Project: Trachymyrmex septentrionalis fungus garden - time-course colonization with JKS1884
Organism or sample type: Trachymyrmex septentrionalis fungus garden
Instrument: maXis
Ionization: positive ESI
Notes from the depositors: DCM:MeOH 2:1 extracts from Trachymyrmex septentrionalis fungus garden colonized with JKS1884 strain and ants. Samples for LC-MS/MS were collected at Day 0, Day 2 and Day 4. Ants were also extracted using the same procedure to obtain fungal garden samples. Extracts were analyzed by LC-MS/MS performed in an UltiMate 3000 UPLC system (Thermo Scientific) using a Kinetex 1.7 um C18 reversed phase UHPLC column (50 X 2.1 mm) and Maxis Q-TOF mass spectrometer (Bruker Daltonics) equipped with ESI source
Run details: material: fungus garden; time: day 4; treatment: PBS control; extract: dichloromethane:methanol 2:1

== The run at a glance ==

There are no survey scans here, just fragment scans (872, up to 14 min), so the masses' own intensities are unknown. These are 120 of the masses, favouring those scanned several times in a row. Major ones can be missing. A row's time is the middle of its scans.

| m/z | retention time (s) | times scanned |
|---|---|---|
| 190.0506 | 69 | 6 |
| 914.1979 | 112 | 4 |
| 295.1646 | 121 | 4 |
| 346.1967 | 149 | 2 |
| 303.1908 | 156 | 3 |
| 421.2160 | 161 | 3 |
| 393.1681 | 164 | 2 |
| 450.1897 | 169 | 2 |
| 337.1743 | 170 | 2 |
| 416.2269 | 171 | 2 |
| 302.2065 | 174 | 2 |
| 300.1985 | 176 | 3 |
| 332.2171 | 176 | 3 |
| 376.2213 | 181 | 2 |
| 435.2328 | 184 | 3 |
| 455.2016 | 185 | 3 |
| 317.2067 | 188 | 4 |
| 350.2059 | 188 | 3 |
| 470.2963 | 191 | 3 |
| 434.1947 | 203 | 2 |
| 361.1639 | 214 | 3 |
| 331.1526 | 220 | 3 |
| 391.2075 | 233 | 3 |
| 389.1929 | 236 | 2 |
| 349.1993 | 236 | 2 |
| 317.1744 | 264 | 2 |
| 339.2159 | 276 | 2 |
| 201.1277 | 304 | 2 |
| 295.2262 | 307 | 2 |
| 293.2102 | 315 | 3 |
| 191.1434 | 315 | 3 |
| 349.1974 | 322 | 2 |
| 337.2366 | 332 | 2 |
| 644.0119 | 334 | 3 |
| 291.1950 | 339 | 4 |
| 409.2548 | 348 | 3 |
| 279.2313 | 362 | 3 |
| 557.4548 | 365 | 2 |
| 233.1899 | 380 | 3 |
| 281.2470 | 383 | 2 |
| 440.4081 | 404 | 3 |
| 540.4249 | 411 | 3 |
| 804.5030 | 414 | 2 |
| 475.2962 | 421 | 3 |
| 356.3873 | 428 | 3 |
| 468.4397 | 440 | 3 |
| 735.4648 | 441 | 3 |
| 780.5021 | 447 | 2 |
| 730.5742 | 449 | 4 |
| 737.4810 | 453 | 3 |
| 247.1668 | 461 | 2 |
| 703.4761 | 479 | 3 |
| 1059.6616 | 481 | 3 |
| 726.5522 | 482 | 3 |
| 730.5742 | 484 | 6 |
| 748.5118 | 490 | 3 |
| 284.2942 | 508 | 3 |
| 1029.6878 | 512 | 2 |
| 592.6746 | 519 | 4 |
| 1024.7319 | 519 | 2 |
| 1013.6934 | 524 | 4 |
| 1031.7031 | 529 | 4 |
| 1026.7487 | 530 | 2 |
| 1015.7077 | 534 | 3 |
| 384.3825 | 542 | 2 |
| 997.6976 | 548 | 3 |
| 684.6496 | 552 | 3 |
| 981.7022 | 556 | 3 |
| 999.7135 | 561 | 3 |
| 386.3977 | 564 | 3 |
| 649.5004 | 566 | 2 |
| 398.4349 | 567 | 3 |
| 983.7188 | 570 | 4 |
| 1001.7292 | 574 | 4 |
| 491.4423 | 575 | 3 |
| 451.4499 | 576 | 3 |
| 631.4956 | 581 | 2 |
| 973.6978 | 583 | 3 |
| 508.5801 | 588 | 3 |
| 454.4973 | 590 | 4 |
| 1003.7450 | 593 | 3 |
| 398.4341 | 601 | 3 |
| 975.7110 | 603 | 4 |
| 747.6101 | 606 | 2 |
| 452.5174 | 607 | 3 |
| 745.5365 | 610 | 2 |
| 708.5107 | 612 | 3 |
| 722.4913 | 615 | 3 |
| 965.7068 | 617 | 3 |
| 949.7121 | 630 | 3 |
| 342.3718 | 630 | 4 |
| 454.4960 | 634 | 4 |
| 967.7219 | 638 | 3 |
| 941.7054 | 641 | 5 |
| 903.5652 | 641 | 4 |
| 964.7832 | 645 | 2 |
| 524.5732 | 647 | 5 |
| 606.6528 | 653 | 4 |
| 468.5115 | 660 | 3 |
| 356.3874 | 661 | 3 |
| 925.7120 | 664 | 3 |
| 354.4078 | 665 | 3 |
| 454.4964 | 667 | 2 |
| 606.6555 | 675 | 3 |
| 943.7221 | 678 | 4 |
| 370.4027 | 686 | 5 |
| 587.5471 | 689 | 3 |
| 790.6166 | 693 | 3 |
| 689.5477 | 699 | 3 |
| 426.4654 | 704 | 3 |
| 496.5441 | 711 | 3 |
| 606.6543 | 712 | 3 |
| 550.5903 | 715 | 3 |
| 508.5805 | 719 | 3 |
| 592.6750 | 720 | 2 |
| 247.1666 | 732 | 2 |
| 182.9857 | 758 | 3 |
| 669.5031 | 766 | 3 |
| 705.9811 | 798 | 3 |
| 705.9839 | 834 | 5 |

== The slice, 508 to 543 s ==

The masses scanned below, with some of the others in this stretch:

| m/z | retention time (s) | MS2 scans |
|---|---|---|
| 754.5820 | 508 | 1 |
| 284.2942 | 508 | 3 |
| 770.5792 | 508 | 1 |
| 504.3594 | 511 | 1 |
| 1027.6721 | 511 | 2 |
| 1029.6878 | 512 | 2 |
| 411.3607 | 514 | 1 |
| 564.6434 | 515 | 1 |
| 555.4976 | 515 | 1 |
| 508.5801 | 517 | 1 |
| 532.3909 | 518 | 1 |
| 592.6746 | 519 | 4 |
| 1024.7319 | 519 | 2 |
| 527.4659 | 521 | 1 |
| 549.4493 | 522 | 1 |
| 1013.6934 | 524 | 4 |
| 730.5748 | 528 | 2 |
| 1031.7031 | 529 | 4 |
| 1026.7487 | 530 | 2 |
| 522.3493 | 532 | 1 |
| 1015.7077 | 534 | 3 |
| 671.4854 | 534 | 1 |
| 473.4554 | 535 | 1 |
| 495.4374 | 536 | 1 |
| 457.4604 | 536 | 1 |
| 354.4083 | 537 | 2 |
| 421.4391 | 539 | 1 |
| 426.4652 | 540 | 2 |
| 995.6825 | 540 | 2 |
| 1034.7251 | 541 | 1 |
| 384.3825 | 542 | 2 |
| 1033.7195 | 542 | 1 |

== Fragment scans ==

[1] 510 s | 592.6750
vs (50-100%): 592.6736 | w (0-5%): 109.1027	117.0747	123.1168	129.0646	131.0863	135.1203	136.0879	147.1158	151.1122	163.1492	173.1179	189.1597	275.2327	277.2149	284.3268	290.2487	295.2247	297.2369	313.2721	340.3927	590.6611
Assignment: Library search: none. No formula scored well. Fragments with one fitting formula: 163.1492 C12H19+, 131.0863 C10H11+, 123.1168 C9H15+, 109.1027 C8H13+.

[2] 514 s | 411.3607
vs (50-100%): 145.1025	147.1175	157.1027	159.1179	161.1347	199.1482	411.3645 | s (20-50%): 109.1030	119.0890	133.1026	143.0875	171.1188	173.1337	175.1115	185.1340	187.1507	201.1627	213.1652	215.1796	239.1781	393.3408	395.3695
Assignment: Composition C29H47O+; not identified further. Class: Steroids and steroid derivatives.
Peaks:
- m/z 411.3645 C29H47O+ precursor
- m/z 215.1796 C16H23+
- m/z 213.1652 C16H21+
- m/z 199.1482 C15H19+
- m/z 185.1340 C14H17+
- m/z 175.1115 C12H15O+
- m/z 173.1337 C13H17+
- m/z 171.1188 C13H15+
- m/z 159.1179 C12H15+
- m/z 157.1027 C12H13+
- m/z 147.1175 C11H15+
- m/z 145.1025 C11H13+
- m/z 133.1026 C10H13+

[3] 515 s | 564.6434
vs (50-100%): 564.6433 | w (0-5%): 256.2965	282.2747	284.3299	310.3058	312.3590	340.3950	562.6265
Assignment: Ion formula probably C39H82N+. This scan alone may not settle the call.

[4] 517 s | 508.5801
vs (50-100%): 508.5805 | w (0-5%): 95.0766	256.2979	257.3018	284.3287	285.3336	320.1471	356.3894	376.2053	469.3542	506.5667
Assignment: Composition C35H74N+; not identified further. This scan alone may not settle the call.

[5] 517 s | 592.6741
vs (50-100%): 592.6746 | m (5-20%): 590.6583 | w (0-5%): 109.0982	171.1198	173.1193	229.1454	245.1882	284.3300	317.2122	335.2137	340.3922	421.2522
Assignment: Composition C41H86N+; not identified further. This scan alone may not settle the call.

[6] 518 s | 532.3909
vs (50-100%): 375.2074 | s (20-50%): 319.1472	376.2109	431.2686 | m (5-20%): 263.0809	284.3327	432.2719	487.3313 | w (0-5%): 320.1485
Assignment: Ion formula probably C32H55NO3P+. This scan alone may not settle the call.

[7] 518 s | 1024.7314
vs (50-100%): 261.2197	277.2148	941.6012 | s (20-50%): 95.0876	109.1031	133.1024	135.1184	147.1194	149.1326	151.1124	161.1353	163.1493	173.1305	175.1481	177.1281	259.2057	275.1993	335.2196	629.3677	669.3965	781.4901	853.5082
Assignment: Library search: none. No formula scored well. Fragments with one fitting formula: 163.1493 C12H19+, 149.1326 C11H17+, 135.1184 C10H15+, 133.1024 C10H13+.

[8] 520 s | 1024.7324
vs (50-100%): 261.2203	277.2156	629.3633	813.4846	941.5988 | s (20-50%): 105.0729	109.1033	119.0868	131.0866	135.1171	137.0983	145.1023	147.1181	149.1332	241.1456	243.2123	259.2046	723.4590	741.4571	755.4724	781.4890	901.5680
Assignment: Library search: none. No formula scored well. Fragments with one fitting formula: 149.1332 C11H17+, 147.1181 C11H15+, 145.1023 C11H13+, 135.1171 C10H15+, 131.0866 C10H11+, 119.0868 C9H11+.

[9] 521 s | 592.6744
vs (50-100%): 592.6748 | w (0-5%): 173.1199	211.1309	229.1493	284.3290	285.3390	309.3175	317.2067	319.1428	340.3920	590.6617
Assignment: Composition C41H86N+; not identified further. This scan alone may not settle the call.

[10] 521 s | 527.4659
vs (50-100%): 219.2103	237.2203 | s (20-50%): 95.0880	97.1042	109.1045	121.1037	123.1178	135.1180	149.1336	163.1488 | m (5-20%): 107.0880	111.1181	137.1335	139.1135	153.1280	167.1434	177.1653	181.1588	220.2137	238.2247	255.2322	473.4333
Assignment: C32H63O5+; most likely C32H62O5 as [M+H]+. No structure assigned.

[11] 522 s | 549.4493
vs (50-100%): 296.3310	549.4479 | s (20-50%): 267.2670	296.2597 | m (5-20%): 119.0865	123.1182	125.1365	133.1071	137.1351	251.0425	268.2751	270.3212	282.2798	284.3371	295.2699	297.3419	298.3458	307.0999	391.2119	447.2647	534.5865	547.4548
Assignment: Appears at about the same time as scan 10, and the two masses fit one molecule, C32H62O5, as [M+H]+ there and [M+Na]+ here. The ion is then C32H62NaO5+.

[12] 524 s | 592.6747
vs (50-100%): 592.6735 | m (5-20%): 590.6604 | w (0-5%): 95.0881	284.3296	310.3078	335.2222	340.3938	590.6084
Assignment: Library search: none. Candidate ion formulas, none certain: C41H86N+ 0.39.

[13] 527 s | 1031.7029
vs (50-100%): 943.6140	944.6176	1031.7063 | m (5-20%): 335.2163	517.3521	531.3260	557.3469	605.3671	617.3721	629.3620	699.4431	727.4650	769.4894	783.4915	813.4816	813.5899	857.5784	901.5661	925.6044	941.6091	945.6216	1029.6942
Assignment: Ion formula probably C61H101NaO9P+. Another ion of the same compound would help confirm this.

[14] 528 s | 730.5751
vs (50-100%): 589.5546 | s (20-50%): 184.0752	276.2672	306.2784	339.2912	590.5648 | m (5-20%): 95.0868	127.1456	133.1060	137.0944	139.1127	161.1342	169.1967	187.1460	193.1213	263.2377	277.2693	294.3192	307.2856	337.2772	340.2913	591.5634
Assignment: Composition C41H81NO7P+; not identified further. This scan alone may not settle the call.
Peaks:
- m/z 590.5648 C35H77NO3P+
- m/z 589.5546 C39H73O3+
- m/z 339.2912 C21H39O3+
- m/z 337.2772 C21H37O3+
- m/z 263.2377 C18H31O+
- m/z 184.0752 C5H15NO4P+
- m/z 169.1967 C12H25+
- m/z 161.1342 C12H17+
- m/z 139.1127 C9H15O+
- m/z 95.0868 C7H11+

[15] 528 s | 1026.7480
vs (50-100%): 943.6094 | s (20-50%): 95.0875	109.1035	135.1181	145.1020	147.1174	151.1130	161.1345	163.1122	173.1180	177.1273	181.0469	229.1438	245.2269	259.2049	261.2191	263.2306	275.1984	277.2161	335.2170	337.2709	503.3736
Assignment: Ion formula probably C61H105NO9P+. This scan alone may not settle the call.
Peaks:
- m/z 503.3736 C31H51O5+
- m/z 277.2161 C18H29O2+
- m/z 245.2269 C18H29+
- m/z 229.1438 C12H21O4+
- m/z 177.1273 C12H17O+
- m/z 173.1180 C9H17O3+
- m/z 163.1122 C11H15O+
- m/z 151.1130 C10H15O+
- m/z 147.1174 C11H15+
- m/z 145.1020 C11H13+
- m/z 135.1181 C10H15+

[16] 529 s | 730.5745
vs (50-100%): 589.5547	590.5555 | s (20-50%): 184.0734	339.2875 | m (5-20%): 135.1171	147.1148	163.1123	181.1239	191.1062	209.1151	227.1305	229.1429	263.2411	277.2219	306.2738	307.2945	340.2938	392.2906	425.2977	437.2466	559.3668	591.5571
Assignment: Ion formula probably C41H81NO7P+. This scan alone may not settle the call.
Peaks:
- m/z 590.5555 C38H72NO3+
- m/z 589.5547 C39H73O3+
- m/z 227.1305 C12H19O4+
- m/z 184.0734 C5H15NO4P+
- m/z 181.1239 C11H17O2+
- m/z 163.1123 C11H15O+
- m/z 135.1171 C10H15+

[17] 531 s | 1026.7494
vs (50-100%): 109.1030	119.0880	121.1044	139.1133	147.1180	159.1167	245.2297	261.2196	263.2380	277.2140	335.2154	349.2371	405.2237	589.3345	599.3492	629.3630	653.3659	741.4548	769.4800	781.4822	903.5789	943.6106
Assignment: Ion formula probably C61H105NO9P+. This scan alone may not settle the call.

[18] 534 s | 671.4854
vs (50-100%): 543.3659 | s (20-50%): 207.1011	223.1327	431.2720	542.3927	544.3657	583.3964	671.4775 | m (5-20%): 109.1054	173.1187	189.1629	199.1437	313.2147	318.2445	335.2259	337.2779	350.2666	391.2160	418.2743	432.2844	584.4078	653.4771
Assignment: Ion formula probably C39H68NaO7+.
Peaks:
- m/z 653.4771 C39H66NaO6+
- m/z 583.3964 C34H56NaO6+
- m/z 543.3659 C31H52NaO6+
- m/z 391.2160 C22H31O6+
- m/z 313.2147 C19H30NaO2+
- m/z 207.1011 C10H16NaO3+
- m/z 173.1187 C9H17O3+

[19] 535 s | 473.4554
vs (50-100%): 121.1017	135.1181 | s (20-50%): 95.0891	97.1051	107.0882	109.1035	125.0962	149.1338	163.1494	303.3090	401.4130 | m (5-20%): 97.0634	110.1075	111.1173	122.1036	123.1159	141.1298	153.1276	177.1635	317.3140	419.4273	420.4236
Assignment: C29H61O4+; most likely C29H60O4 as [M+H]+. No structure assigned.
Peaks:
- m/z 419.4273 C29H55O+
- m/z 177.1635 C13H21+
- m/z 163.1494 C12H19+
- m/z 153.1276 C10H17O+
- m/z 149.1338 C11H17+
- m/z 135.1181 C10H15+
- m/z 125.0962 C8H13O+
- m/z 121.1017 C9H13+
- m/z 111.1173 C8H15+

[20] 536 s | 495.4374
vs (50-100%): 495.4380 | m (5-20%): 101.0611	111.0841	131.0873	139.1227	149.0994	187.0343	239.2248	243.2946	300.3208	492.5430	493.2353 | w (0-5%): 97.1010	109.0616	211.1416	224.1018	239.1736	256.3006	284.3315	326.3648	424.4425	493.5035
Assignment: Elutes with scan 19, and together they fit one molecule, C29H60O4, as [M+H]+ there and [M+Na]+ here. That would make the ion C29H60NaO4+.

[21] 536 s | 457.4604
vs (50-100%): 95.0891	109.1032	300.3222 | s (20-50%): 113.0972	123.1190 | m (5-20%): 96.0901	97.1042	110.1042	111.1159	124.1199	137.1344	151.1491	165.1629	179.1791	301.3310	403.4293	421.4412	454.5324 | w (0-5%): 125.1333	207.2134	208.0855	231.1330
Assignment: Ion formula probably C29H61O3+. Another ion of the same compound would help confirm this. Much of the strong signal is not assigned to this ion.

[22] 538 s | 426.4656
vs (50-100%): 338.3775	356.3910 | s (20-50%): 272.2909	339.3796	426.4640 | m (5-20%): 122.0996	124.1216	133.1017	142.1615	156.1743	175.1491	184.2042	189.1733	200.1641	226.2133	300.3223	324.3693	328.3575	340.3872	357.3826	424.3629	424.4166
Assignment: Ion formula probably C28H60NO+.

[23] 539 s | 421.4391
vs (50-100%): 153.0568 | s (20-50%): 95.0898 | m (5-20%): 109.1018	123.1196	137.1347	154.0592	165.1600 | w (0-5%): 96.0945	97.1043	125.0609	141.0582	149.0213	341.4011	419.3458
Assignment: Ion formula probably C29H57O+. Another ion of the same compound would help confirm this. Much of the strong signal is not assigned to this ion.

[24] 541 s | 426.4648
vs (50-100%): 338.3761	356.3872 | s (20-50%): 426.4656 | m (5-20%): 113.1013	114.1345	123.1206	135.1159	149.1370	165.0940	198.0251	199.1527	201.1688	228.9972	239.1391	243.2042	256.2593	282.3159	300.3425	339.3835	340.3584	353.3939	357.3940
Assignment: Ion formula probably C28H60NO+. This scan alone may not settle the call.

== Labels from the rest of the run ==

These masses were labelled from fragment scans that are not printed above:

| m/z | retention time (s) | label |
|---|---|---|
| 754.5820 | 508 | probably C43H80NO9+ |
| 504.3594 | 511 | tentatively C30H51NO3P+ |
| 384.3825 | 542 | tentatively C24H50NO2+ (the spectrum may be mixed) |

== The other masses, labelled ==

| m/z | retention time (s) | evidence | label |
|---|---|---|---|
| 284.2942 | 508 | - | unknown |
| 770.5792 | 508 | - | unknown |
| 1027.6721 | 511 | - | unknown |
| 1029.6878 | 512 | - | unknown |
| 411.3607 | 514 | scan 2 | C29H47O+ |
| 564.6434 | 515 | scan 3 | tentatively C39H82N+ |
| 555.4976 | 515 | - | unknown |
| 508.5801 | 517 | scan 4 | probably C35H74N+ |
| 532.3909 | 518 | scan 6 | tentatively C32H55NO3P+ |
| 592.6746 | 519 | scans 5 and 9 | probably C41H86N+ |
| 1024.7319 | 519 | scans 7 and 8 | unknown |
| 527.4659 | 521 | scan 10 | probably C32H62O5 [M+H]+ |
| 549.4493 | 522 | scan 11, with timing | probably [M+Na]+ of the molecule that gives 527.4659 (C32H62O5) |
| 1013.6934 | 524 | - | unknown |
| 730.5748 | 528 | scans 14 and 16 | probably C41H81NO7P+ |
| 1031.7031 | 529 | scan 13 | tentatively C61H101NaO9P+ |
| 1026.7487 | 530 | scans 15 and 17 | tentatively C61H105NO9P+ |
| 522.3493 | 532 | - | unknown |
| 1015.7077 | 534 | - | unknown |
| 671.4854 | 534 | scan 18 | tentatively C39H68NaO7+ |
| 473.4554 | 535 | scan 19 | probably C29H60O4 [M+H]+ |
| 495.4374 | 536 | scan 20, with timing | probably [M+Na]+ of the molecule that gives 473.4554 (C29H60O4) |
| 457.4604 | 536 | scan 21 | tentatively C29H61O3+ (the spectrum may be mixed) |
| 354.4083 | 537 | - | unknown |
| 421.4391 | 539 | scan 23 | tentatively C29H57O+ (the spectrum may be mixed) |
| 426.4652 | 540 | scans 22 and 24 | tentatively C28H60NO+ |
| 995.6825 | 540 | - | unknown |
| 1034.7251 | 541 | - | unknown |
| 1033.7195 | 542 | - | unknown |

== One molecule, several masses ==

- At 521 s, 2 masses probably come from one molecule, C32H62O5: 527.4659 [M+H]+ and 549.4493 [M+Na]+.
- At 535 s, 2 masses probably come from one molecule, C29H60O4: 473.4554 [M+H]+ and 495.4374 [M+Na]+.